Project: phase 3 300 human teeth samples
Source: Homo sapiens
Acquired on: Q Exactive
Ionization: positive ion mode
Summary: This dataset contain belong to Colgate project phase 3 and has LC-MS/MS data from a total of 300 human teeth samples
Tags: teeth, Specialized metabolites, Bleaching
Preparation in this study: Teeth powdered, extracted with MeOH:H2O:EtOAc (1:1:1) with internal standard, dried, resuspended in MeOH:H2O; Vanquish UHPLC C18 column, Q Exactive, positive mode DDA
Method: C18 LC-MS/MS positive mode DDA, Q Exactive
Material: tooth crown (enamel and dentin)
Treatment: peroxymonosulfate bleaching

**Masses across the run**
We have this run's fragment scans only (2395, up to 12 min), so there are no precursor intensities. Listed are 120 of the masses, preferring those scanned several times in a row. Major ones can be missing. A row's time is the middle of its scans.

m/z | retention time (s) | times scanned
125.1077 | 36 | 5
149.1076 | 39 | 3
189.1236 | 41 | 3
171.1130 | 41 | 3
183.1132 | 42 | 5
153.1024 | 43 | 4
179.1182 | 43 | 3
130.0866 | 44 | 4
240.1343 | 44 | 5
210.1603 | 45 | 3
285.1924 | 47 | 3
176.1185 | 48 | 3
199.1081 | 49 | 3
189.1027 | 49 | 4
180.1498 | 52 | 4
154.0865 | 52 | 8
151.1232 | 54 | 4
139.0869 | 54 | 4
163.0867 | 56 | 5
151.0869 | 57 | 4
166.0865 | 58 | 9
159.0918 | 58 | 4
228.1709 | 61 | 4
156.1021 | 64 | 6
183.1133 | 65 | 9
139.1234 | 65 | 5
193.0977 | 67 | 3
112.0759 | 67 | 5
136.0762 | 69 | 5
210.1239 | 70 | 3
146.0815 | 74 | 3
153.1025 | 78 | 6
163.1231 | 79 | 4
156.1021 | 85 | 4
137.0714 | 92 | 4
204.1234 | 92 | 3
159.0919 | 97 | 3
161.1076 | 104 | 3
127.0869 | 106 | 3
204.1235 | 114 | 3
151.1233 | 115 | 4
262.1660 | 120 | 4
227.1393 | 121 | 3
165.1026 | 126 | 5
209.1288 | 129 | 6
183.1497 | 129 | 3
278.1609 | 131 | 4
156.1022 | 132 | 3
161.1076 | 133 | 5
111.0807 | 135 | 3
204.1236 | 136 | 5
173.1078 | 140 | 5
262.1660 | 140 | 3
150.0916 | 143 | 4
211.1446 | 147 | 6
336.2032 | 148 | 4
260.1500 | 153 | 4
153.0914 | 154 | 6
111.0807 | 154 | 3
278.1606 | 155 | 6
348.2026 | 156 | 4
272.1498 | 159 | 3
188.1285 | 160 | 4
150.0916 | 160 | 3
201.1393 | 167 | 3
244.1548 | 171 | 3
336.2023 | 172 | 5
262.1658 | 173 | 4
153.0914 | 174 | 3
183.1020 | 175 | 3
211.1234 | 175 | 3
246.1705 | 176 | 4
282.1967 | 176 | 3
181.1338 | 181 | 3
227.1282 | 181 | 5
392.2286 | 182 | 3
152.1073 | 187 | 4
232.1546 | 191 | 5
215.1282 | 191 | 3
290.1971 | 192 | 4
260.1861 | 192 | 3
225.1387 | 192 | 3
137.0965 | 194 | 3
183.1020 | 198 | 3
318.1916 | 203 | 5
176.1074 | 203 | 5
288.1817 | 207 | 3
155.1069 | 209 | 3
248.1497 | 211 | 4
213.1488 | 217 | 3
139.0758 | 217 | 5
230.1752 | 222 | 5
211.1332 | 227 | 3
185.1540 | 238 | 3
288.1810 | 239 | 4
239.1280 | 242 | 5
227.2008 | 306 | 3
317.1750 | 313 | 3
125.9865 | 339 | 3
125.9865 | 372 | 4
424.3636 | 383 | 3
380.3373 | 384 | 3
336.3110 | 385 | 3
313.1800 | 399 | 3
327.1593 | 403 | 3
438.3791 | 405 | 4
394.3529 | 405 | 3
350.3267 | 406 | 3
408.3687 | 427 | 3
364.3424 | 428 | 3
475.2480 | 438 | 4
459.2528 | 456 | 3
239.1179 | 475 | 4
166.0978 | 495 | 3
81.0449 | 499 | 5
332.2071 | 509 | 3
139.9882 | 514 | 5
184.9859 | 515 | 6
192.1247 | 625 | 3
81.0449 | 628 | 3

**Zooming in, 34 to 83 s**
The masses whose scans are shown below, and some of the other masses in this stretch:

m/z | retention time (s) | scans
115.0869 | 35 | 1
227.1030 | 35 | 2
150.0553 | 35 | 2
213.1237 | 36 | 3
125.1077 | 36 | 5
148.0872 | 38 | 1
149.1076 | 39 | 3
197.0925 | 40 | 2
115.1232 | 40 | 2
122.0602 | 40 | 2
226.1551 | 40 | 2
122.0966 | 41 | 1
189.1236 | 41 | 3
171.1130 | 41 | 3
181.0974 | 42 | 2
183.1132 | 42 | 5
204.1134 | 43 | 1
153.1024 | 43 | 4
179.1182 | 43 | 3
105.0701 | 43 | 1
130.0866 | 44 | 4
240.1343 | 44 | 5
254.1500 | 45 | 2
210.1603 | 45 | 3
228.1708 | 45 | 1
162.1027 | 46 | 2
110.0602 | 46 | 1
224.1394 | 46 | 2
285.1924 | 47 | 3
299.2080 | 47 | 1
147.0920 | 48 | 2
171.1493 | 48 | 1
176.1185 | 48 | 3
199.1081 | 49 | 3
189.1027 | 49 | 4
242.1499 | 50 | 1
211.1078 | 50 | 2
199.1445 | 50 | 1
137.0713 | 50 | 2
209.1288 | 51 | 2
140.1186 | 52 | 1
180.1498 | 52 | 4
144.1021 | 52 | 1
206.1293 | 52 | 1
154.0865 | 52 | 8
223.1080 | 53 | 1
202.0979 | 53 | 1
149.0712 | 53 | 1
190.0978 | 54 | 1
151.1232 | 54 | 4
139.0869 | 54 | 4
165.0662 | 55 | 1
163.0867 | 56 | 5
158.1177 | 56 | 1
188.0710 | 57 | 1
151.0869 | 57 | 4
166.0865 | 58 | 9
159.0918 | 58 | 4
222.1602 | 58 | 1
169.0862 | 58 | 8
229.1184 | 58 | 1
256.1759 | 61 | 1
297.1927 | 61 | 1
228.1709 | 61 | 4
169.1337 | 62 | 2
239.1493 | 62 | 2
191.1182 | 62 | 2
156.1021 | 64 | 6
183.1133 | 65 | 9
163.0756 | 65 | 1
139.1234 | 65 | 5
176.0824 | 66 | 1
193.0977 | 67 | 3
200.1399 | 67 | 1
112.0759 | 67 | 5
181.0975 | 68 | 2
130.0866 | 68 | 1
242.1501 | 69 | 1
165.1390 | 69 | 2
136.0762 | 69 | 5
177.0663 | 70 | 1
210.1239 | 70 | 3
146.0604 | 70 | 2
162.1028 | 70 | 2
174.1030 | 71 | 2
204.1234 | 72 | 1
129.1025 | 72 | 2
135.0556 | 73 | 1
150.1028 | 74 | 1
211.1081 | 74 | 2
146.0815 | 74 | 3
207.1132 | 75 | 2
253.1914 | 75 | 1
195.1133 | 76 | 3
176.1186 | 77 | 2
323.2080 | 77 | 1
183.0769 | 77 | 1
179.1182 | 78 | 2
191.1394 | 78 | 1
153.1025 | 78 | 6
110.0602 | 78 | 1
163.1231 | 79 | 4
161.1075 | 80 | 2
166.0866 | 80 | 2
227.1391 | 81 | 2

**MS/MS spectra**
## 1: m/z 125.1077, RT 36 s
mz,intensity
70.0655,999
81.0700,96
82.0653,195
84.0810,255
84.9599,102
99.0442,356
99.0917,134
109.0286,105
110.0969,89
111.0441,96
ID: Composition C7H13N2+; not identified further.
Peak formulas, by exact mass: 99.0917 = C5H11N2+ loss of C2H2 | 84.0810 = C5H10N+ loss of C2H3N | 82.0653 = C5H8N+ loss of C2H5N | 81.0700 = C6H9+ loss of CH4N2 | 70.0655 = C4H8N+ loss of C3H5N

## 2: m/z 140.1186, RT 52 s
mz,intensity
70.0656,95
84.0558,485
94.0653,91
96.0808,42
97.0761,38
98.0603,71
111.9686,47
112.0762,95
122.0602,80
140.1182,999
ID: Ion C7H14N3+, likely [M+H]+ of C7H13N3; structure open.
Peak formulas, by exact mass: 140.1182 = C7H14N3+ precursor | 97.0761 = C5H9N2+ loss of C2H5N | 96.0808 = C6H10N+ loss of CH4N2 | 94.0653 = C6H8N+ loss of CH6N2 | 84.0558 = C3H6N3+ loss of C4H8 | 70.0656 = C4H8N+ loss of C3H6N2

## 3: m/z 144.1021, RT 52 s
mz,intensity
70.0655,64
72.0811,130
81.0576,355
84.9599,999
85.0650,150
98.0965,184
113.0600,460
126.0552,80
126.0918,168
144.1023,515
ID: Composition C7H14NO2+; not identified further.
Peak formulas, by exact mass: 144.1023 = C7H14NO2+ precursor | 126.0918 = C7H12NO+ loss of H2O | 113.0600 = C6H9O2+ loss of CH5N | 98.0965 = C6H12N+ loss of CH2O2 | 85.0650 = C5H9O+ loss of C2H5NO | 72.0811 = C4H10N+ loss of C3H4O2 | 70.0655 = C4H8N+ loss of C3H6O2

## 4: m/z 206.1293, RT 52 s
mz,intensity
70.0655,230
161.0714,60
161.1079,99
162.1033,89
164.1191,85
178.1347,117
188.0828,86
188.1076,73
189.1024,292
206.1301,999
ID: Best ion formula, uncertain: C11H16N3O+.
Peak formulas, by exact mass: 206.1301 = C11H16N3O+ precursor | 189.1024 = C11H13N2O+ loss of NH3 | 178.1347 = C10H16N3+ loss of CO | 164.1191 = C9H14N3+ loss of C2H2O | 162.1033 = C9H12N3+ loss of C2H4O | 161.1079 = C10H13N2+ loss of CH3NO | 161.0714 = C9H9N2O+ loss of C2H7N | 70.0655 = C4H8N+

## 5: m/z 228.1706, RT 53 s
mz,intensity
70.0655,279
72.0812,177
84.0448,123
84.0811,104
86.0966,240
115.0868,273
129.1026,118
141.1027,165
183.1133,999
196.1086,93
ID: Best ion formula, uncertain: C11H22N3O2+.
Peak formulas, by exact mass: 183.1133 = C9H15N2O2+ loss of C2H7N | 141.1027 = C7H13N2O+ loss of C4H9NO | 129.1026 = C6H13N2O+ loss of C5H9NO | 115.0868 = C5H11N2O+ | 86.0966 = C5H12N+ | 84.0811 = C5H10N+ | 84.0448 = C4H6NO+ | 72.0812 = C4H10N+ | 70.0655 = C4H8N+

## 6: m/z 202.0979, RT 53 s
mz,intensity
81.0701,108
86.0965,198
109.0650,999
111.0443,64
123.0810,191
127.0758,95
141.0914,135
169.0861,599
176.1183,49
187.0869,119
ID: Small ions: 141.0914 C8H13O2+, 127.0758 C7H11O2+, 123.0810 C8H11O+, 109.0650 C7H9O+, 86.0965 C5H12N+, 81.0701 C6H9+. Commonly read as 86.0965 (leucine or isoleucine immonium), though other structures fit.

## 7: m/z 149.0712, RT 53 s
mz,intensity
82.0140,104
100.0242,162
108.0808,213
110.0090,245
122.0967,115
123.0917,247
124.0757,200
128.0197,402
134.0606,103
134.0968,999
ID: Composition C8H9N2O+; not identified further. May be an in-source fragment. Much of the strong signal is not assigned to this ion.

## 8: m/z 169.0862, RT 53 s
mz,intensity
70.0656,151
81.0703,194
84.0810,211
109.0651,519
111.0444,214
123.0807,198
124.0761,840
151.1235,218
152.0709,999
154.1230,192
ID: Precursor loses CH2O2 to 123.0807, C2H4O2 to 109.0651. Small ions: 124.0761 C7H10NO+, 123.0807 C8H11O+, 111.0444 C6H7O2+, 109.0651 C7H9O+, 81.0703 C6H9+.

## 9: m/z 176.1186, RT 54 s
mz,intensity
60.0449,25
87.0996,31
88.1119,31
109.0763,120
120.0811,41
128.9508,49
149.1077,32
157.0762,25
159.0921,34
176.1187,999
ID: Best ion formula, uncertain: C10H14N3+.

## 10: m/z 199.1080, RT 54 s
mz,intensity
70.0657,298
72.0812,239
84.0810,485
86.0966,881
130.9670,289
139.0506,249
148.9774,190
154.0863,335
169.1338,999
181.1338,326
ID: Composition C9H15N2O3+; not identified further.
Peak formulas, by exact mass: 154.0863 = C8H12NO2+ loss of CH3NO | 139.0506 = C6H7N2O2+ loss of C3H8O | 86.0966 = C5H12N+ | 84.0810 = C5H10N+ | 72.0812 = C4H10N+ | 70.0657 = C4H8N+

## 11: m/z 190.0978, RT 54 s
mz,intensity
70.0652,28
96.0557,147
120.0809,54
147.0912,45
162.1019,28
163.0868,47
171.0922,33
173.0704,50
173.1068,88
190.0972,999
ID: Best ion formula, uncertain: C10H12N3O+. This ion alone may not settle the call.
Peak formulas, by exact mass: 190.0972 = C10H12N3O+ precursor | 173.0704 = C10H9N2O+ loss of NH3 | 163.0868 = C9H11N2O+ loss of HCN | 147.0912 = C9H11N2+ loss of HNCO | 120.0809 = C8H10N+ loss of C2H2N2O | 96.0557 = C4H6N3+ loss of C6H6O | 70.0652 = C4H8N+

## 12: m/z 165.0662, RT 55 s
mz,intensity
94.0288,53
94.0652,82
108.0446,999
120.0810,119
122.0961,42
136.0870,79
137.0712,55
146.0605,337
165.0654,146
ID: Ion C8H9N2O2+, likely [M+H]+ of C8H8N2O2; structure open.
Peak formulas, by exact mass: 165.0654 = C8H9N2O2+ precursor | 137.0712 = C7H9N2O+ loss of CO | 108.0446 = C6H6NO+ loss of C2H3NO | 94.0652 = C6H8N+ loss of C2HNO2 | 94.0288 = C5H4NO+ loss of C3H5NO

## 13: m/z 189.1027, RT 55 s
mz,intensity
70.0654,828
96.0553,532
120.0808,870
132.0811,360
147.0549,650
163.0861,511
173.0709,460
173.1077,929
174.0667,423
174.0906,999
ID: Composition C11H13N2O+; not identified further. This scan alone may not settle the call.
Peak formulas, by exact mass: 173.0709 = C10H9N2O+ loss of CH4 | 163.0861 = C9H11N2O+ loss of C2H2 | 147.0549 = C8H7N2O+ loss of C3H6 | 132.0811 = C9H10N+ loss of C2H3NO | 120.0808 = C8H10N+ loss of C3H3NO | 70.0654 = C4H8N+

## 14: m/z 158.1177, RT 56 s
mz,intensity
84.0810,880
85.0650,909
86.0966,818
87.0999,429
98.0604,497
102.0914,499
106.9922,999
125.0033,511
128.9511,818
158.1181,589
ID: Composition C8H16NO2+; not identified further.
Peak formulas, by exact mass: 158.1181 = C8H16NO2+ precursor | 85.0650 = C5H9O+ loss of C3H7NO

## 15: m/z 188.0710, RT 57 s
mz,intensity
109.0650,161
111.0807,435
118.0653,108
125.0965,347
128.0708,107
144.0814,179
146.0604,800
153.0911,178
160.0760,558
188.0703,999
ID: Best ion formula, uncertain: C11H10NO2+.
Peak formulas, by exact mass: 188.0703 = C11H10NO2+ precursor | 160.0760 = C10H10NO+ loss of CO | 146.0604 = C9H8NO+ loss of C2H2O | 144.0814 = C10H10N+ loss of CO2 | 118.0653 = C8H8N+ loss of C3H2O2

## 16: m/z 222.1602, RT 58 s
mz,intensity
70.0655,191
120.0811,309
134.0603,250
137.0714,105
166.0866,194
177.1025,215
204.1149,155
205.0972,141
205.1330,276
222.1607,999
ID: Best ion formula, uncertain: C12H20N3O+.
Peak formulas, by exact mass: 222.1607 = C12H20N3O+ precursor | 205.1330 = C12H17N2O+ loss of NH3 | 177.1025 = C10H13N2O+ loss of C2H7N | 137.0714 = C7H9N2O+ loss of C5H11N | 134.0603 = C8H8NO+ loss of C4H12N2 | 120.0811 = C8H10N+ | 70.0655 = C4H8N+

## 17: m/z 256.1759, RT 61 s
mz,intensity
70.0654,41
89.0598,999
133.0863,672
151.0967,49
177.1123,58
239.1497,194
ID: [M+NH4]+ of C10H22O6: pentaethylene glycol, OCCOCCOCCOCCOCCO.
Possible structures for C10H22O6 [M+NH4]+ (probability): 0.90 pentaethylene glycol, OCCOCCOCCOCCOCCO | 0.10 other
Peak formulas, by exact mass: 239.1497 = C10H23O6+ loss of NH3 | 177.1123 = C8H17O4+ from *CCOCCOCCOCCO | 151.0967 = C6H15O4+ from *OCCOCCOCCO | 133.0863 = C6H13O3+ from *CCOCCOCCO | 89.0598 = C4H9O2+ from *CCOCCO

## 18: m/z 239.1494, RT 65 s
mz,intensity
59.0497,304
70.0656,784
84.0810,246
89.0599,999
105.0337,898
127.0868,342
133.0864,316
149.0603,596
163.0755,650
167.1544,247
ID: Comes out with scan 17, and together they fit one molecule, C10H22O6, as [M+NH4]+ there and [M+H]+ here. From this scan alone: Small ions: 167.1544 C10H19N2+, 133.0864 C6H13O3+, 127.0868 C6H11N2O+, 89.0599 C4H9O2+, 84.0810 C5H10N+, 70.0656 C4H8N+, 59.0497 C3H7O+. Commonly read as 133.0864 (polyethylene glycol unit), 89.0599 (polyethylene glycol unit), 84.0810 (lysine or pipecolate immonium), though other structures fit.

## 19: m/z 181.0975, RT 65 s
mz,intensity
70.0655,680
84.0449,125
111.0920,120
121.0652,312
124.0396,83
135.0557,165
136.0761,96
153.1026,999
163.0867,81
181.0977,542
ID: Composition C9H13N2O2+; not identified further.
Peak formulas, by exact mass: 181.0977 = C9H13N2O2+ precursor | 163.0867 = C9H11N2O+ loss of H2O | 153.1026 = C8H13N2O+ loss of CO | 136.0761 = C8H10NO+ loss of CH3NO | 135.0557 = C7H7N2O+ loss of C2H6O | 124.0396 = C6H6NO2+ loss of C3H7N | 121.0652 = C8H9O+ loss of CH4N2O | 111.0920 = C6H11N2+ loss of C3H2O2 | 84.0449 = C4H6NO+ loss of C5H7NO | 70.0655 = C4H8N+

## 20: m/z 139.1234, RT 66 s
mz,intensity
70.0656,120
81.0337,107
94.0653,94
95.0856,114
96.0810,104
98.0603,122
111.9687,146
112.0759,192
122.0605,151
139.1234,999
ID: Composition C8H15N2+; not identified further. This scan alone may not settle the call.

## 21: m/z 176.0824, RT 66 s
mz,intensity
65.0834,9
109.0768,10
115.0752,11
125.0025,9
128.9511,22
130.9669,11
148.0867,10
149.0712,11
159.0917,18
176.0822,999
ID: Best ion formula, uncertain: C9H10N3O+. This scan alone may not settle the call.

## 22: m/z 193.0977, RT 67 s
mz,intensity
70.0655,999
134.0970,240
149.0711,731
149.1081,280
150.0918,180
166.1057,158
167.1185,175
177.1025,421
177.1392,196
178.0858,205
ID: Best ion formula, uncertain: C10H13N2O2+. This scan alone may not settle the call.
Possible structures (probability): 0.09 O=C1C2CCCN2C(=O)C2=CCCN12 as [M+H]+ (in silico) | 0.03 Pelopurin A, O=C1C2CCCN2C(=O)C2(O)CCCN12 as [M+H-H2O]+ | 0.88 other
Peak formulas, by exact mass: 150.0918 = C9H12NO+ loss of HNCO | 149.1081 = C9H13N2+ loss of CO2 | 149.0711 = C8H9N2O+ loss of C2H4O | 134.0970 = C9H12N+ loss of CHNO2 | 70.0655 = C4H8N+

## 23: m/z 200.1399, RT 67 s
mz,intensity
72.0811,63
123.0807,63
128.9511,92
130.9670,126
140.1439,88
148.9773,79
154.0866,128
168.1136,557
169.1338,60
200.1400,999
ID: Best ion formula, uncertain: C9H18N3O2+. This spectrum alone may not be enough to confirm it.
Peak formulas, by exact mass: 200.1400 = C9H18N3O2+ precursor | 168.1136 = C8H14N3O+ loss of CH4O | 154.0866 = C8H12NO2+ loss of CH6N2 | 123.0807 = C8H11O+ loss of CH7N3O | 72.0811 = C4H10N+

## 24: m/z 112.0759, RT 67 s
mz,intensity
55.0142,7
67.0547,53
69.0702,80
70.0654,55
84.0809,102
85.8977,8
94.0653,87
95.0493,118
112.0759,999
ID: Composition C6H10NO+; not identified further.
Peak formulas, by exact mass: 112.0759 = C6H10NO+ precursor | 95.0493 = C6H7O+ loss of NH3 | 94.0653 = C6H8N+ loss of H2O | 84.0809 = C5H10N+ loss of CO | 70.0654 = C4H8N+ loss of C2H2O | 69.0702 = C5H9+ loss of HNCO | 67.0547 = C5H7+ loss of CH3NO

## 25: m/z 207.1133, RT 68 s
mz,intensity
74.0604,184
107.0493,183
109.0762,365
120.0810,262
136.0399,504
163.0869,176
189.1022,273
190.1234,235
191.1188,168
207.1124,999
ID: Composition C11H15N2O2+; not identified further.
Peak formulas, by exact mass: 207.1124 = C11H15N2O2+ precursor | 189.1022 = C11H13N2O+ loss of H2O | 163.0869 = C9H11N2O+ loss of C2H4O | 136.0399 = C7H6NO2+ loss of C4H9N | 120.0810 = C8H10N+ loss of C3H5NO2 | 109.0762 = C6H9N2+ loss of C5H6O2 | 107.0493 = C7H7O+ | 74.0604 = C3H8NO+

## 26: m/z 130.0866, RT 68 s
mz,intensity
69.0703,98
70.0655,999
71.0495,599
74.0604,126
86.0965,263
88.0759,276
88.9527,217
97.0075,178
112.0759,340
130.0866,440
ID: Ion C6H12NO2+, likely [M+H]+ of C6H11NO2; structure open.
Peak formulas, by exact mass: 130.0866 = C6H12NO2+ precursor | 112.0759 = C6H10NO+ loss of H2O | 88.0759 = C4H10NO+ loss of C2H2O | 86.0965 = C5H12N+ loss of CO2 | 74.0604 = C3H8NO+ loss of C3H4O | 71.0495 = C4H7O+ loss of C2H5NO | 70.0655 = C4H8N+ loss of C2H4O2 | 69.0703 = C5H9+ loss of CH3NO2

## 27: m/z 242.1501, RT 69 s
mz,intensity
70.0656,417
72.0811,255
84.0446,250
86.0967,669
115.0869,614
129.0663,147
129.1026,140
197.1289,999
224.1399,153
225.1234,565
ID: Composition C11H20N3O3+; not identified further.
Possible structures for C11H19N3O3 [M+H]+ (probability): 0.13 CC(C)CC1NC(=O)C(CCC(N)=O)NC1=O | 0.87 other
Peak formulas, by exact mass: 225.1234 = C11H17N2O3+ loss of NH3 | 224.1399 = C11H18N3O2+ loss of H2O | 197.1289 = C10H17N2O2+ loss of CH3NO | 129.1026 = C6H13N2O+ | 129.0663 = C5H9N2O2+ | 115.0869 = C5H11N2O+ | 86.0967 = C5H12N+ | 84.0446 = C4H6NO+ | 72.0811 = C4H10N+ | 70.0656 = C4H8N+

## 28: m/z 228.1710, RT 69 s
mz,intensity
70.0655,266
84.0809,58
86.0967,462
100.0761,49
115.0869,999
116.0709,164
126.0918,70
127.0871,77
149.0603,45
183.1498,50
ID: Composition C11H22N3O2+; not identified further.
Peak formulas, by exact mass: 183.1498 = C10H19N2O+ loss of CH3NO | 127.0871 = C6H11N2O+ | 126.0918 = C7H12NO+ | 116.0709 = C5H10NO2+ | 115.0869 = C5H11N2O+ | 100.0761 = C5H10NO+ | 86.0967 = C5H12N+ | 84.0809 = C5H10N+ | 70.0655 = C4H8N+

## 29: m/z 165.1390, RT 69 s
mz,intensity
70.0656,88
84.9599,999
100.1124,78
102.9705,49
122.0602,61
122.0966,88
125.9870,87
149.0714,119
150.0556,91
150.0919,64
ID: Best ion formula, uncertain: C10H17N2+. This scan alone may not settle the call. Much of the strong signal is not assigned to this ion.

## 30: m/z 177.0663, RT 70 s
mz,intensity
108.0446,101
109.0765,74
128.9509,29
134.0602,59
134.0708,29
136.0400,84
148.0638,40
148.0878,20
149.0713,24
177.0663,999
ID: Composition C9H9N2O2+; not identified further.
Peak formulas, by exact mass: 177.0663 = C9H9N2O2+ precursor | 149.0713 = C8H9N2O+ loss of CO | 148.0638 = C8H8N2O+• | 136.0400 = C7H6NO2+ loss of C2H3N | 134.0602 = C8H8NO+ loss of HNCO | 108.0446 = C6H6NO+ loss of C3H3NO

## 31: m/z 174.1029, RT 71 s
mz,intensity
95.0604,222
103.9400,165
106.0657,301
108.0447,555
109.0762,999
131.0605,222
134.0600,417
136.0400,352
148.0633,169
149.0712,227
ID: Best ion formula, uncertain: C10H12N3+. Much of the strong signal is not assigned to this ion.

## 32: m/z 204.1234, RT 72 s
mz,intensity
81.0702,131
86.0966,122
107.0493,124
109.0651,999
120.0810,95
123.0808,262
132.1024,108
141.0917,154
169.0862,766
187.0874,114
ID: Precursor loses H2O + NH3 to 169.0862. Candidate ion formulas, none certain: C9H18NO4+ 0.75. If C9H18NO4+: assigned product ions: 169.0862 C9H13O3+, 141.0917 C8H13O2+, 132.1024 C6H14NO2+, 123.0808 C8H11O+, 120.0810 C8H10N+, 109.0651 C7H9O+, 107.0493 C7H7O+, 86.0966 C5H12N+, 81.0702 C6H9+.

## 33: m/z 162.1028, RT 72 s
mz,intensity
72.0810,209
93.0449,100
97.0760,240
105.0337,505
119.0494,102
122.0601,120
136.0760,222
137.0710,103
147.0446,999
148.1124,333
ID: Composition C9H12N3+; not identified further. This scan alone may not settle the call. Much of the strong signal is not assigned to this ion.

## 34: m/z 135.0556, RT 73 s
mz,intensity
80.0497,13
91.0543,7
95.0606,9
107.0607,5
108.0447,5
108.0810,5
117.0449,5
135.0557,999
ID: Composition C7H7N2O+; not identified further.
Peak formulas, by exact mass: 135.0557 = C7H7N2O+ precursor | 117.0449 = C7H5N2+ loss of H2O | 108.0447 = C6H6NO+ loss of HCN | 107.0607 = C6H7N2+ loss of CO | 80.0497 = C5H6N+ loss of C2HNO

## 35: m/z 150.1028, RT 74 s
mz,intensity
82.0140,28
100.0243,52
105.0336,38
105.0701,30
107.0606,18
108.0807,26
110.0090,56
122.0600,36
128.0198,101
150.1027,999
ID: Ion C8H12N3+, likely [M+H]+ of C8H11N3; structure open.

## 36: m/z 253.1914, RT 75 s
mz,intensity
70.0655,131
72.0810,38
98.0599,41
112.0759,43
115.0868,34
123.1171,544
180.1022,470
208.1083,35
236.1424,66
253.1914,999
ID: Ion C14H25N2O2+, likely [M+H]+ of C14H24N2O2; structure open.
Possible structures for C14H24N2O2 [M+H]+ (probability): 0.13 1-(2,2,6,6-tetramethylpiperidin-4-yl)piperidine-2,6-dione, CC1(C)CC(N2C(=O)CCCC2=O)CC(C)(C)N1 | 0.12 CC1CC(=O)N(C2CC(C)(C)NC(C)(C)C2)C1=O | 0.75 other
Peak formulas, by exact mass: 253.1914 = C14H25N2O2+ precursor | 180.1022 = C10H14NO2+ loss of C4H11N | 123.1171 = C9H15+ | 115.0868 = C5H11N2O+ | 112.0759 = C6H10NO+ | 98.0599 = C5H8NO+ | 72.0810 = C4H10N+ | 70.0655 = C4H8N+

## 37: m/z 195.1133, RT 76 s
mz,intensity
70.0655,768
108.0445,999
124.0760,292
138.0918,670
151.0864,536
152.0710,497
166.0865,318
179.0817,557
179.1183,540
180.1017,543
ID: Ion C10H15N2O2+, likely [M+H]+ of C10H14N2O2; structure open. This scan alone may not settle the call.
Possible structures for C10H14N2O2 [M+H]+ (probability): 0.07 Laccarin, CC(O)=C1C(O)=NC2C1=NCCC2C | 0.07 O=C1C2CCCN2C(=O)C2CCCN12 | 0.86 other
Peak formulas, by exact mass: 179.0817 = C9H11N2O2+ loss of CH4 | 166.0865 = C9H12NO2+ loss of CH3N | 152.0710 = C8H10NO2+ loss of C2H5N | 151.0864 = C8H11N2O+ loss of C2H4O | 138.0918 = C8H12NO+ loss of C2H3NO | 124.0760 = C7H10NO+ loss of C3H5NO | 108.0445 = C6H6NO+ loss of C4H9NO | 70.0655 = C4H8N+

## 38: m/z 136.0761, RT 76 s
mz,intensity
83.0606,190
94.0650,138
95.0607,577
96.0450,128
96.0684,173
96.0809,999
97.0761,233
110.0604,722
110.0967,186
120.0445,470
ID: Best ion formula, uncertain: C8H10NO+. May be an in-source fragment.
Peak formulas, by exact mass: 120.0445 = C7H6NO+ loss of CH4 | 110.0604 = C6H8NO+ loss of C2H2 | 96.0450 = C5H6NO+ loss of C3H4 | 94.0650 = C6H8N+ loss of C2H2O

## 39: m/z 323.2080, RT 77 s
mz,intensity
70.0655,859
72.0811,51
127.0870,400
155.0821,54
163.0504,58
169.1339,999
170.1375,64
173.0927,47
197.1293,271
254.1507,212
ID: Ion C16H27N4O3+, likely [M+H]+ of C16H26N4O3; structure open.
Peak formulas, by exact mass: 254.1507 = C12H20N3O3+ loss of C4H7N | 197.1293 = C10H17N2O2+ | 173.0927 = C7H13N2O3+ | 169.1339 = C9H17N2O+ | 163.0504 = C8H7N2O2+ | 155.0821 = C7H11N2O2+ | 127.0870 = C6H11N2O+ | 72.0811 = C4H10N+ | 70.0655 = C4H8N+

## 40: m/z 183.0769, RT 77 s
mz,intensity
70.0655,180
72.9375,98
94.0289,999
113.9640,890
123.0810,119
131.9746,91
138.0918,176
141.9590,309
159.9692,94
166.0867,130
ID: Ion C8H11N2O3+, likely [M+H]+ of C8H10N2O3; structure open. Much of the strong signal is not assigned to this ion.

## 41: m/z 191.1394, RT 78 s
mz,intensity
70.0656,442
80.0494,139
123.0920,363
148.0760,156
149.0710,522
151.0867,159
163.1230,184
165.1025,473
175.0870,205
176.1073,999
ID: Best ion formula, uncertain: C8H19N2O3+. This scan alone may not settle the call. Much of the strong signal is not assigned to this ion.

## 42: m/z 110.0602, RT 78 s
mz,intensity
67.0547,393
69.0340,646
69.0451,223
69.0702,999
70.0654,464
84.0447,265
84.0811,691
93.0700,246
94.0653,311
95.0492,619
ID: Composition C6H8NO+; not identified further.

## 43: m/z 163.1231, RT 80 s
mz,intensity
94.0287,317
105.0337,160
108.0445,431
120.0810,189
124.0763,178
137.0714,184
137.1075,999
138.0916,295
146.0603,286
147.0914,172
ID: Composition C10H15N2+; not identified further. This scan alone may not settle the call. Much of the strong signal is not assigned to this ion.

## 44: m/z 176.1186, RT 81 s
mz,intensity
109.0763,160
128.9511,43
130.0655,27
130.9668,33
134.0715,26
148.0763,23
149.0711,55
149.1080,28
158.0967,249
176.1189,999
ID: Composition C10H14N3+; not identified further. This scan alone may not settle the call.

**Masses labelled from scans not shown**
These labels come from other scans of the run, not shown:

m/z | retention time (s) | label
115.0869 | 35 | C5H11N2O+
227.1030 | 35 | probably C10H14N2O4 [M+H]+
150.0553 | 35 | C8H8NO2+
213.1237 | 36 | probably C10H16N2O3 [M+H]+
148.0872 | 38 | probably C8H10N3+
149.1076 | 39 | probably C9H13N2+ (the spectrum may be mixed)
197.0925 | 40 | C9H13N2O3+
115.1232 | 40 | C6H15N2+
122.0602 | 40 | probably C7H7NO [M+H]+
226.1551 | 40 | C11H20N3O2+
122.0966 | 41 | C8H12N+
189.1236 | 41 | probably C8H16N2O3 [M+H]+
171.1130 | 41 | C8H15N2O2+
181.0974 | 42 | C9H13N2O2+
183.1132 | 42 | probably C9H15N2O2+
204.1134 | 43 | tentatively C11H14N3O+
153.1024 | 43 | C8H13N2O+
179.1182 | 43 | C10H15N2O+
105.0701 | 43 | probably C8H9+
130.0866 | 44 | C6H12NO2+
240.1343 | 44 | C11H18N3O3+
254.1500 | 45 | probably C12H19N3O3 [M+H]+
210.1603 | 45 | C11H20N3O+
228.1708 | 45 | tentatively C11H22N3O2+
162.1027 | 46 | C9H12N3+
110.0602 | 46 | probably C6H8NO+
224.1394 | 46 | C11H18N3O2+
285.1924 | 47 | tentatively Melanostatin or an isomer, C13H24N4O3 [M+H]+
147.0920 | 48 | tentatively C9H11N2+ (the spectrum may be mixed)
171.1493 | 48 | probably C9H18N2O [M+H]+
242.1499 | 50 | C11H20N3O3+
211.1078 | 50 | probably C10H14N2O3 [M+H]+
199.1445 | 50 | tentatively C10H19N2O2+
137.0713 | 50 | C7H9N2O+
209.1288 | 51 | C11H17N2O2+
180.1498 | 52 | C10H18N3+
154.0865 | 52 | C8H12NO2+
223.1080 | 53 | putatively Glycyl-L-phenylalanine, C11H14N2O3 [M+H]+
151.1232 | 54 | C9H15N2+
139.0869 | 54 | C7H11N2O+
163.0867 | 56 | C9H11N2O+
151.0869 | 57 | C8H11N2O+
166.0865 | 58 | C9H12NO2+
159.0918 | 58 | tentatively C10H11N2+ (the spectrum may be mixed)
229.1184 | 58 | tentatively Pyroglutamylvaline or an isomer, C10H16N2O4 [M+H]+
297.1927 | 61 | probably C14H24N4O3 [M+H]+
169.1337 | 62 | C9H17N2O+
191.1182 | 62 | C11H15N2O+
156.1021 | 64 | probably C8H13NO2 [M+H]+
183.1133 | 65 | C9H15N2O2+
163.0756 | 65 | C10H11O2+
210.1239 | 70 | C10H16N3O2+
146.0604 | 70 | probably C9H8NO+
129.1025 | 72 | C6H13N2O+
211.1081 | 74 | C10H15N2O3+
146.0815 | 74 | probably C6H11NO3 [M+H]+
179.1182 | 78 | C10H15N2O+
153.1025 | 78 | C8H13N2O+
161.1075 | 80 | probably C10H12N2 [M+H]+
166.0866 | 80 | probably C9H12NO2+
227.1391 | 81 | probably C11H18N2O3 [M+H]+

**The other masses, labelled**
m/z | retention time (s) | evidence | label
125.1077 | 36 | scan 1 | C7H13N2+
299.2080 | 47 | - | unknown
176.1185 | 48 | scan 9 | tentatively C10H14N3+
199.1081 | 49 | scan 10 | C9H15N2O3+
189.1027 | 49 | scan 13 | probably C11H13N2O+
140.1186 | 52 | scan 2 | probably C7H13N3 [M+H]+
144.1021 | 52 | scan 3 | C7H14NO2+
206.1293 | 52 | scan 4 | tentatively C11H16N3O+
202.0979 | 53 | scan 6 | unknown
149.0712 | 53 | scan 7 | probably C8H9N2O+ (the spectrum may be mixed)
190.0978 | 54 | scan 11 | tentatively C10H12N3O+
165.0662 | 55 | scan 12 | probably C8H8N2O2 [M+H]+
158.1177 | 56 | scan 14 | C8H16NO2+
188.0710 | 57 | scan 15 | tentatively C11H10NO2+
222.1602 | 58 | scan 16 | tentatively C12H20N3O+
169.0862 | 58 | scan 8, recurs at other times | unknown (perhaps background, or a peak's tail)
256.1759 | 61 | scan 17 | pentaethylene glycol, C10H22O6 [M+NH4]+, usually a lab contaminant
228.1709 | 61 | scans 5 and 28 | tentatively C11H22N3O2+
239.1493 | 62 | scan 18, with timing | probably [M+H]+ of the molecule that gives 256.1759 (pentaethylene glycol), usually a lab contaminant
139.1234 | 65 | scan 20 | probably C8H15N2+
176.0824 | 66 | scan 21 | tentatively C9H10N3O+
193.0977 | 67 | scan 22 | tentatively C10H13N2O2+
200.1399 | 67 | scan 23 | tentatively C9H18N3O2+
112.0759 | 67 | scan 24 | C6H10NO+
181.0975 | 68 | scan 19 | C9H13N2O2+
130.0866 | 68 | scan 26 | probably C6H11NO2 [M+H]+
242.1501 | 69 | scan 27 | C11H20N3O3+
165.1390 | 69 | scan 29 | tentatively C10H17N2+ (the spectrum may be mixed)
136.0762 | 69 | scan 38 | tentatively C8H10NO+
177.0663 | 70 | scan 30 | C9H9N2O2+
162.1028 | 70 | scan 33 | probably C9H12N3+ (the spectrum may be mixed)
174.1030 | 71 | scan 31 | tentatively C10H12N3+ (the spectrum may be mixed)
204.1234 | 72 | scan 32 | unknown
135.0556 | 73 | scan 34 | C7H7N2O+
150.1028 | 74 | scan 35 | probably C8H11N3 [M+H]+
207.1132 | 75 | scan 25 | C11H15N2O2+
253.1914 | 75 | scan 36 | probably C14H24N2O2 [M+H]+
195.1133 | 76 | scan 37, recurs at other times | probably C10H14N2O2 [M+H]+ (perhaps background, or a peak's tail)
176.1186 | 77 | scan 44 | probably C10H14N3+
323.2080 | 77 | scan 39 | probably C16H26N4O3 [M+H]+
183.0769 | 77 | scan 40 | probably C8H10N2O3 [M+H]+ (the spectrum may be mixed)
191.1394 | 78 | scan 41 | tentatively C8H19N2O3+ (the spectrum may be mixed)
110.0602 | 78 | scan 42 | probably C6H8NO+
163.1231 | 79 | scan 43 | probably C10H15N2+ (the spectrum may be mixed)

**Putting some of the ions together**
- At 61 s, 2 masses probably come from one molecule, pentaethylene glycol (C10H22O6), usually a lab contaminant: 256.1759 [M+NH4]+ and 239.1493 [M+H]+.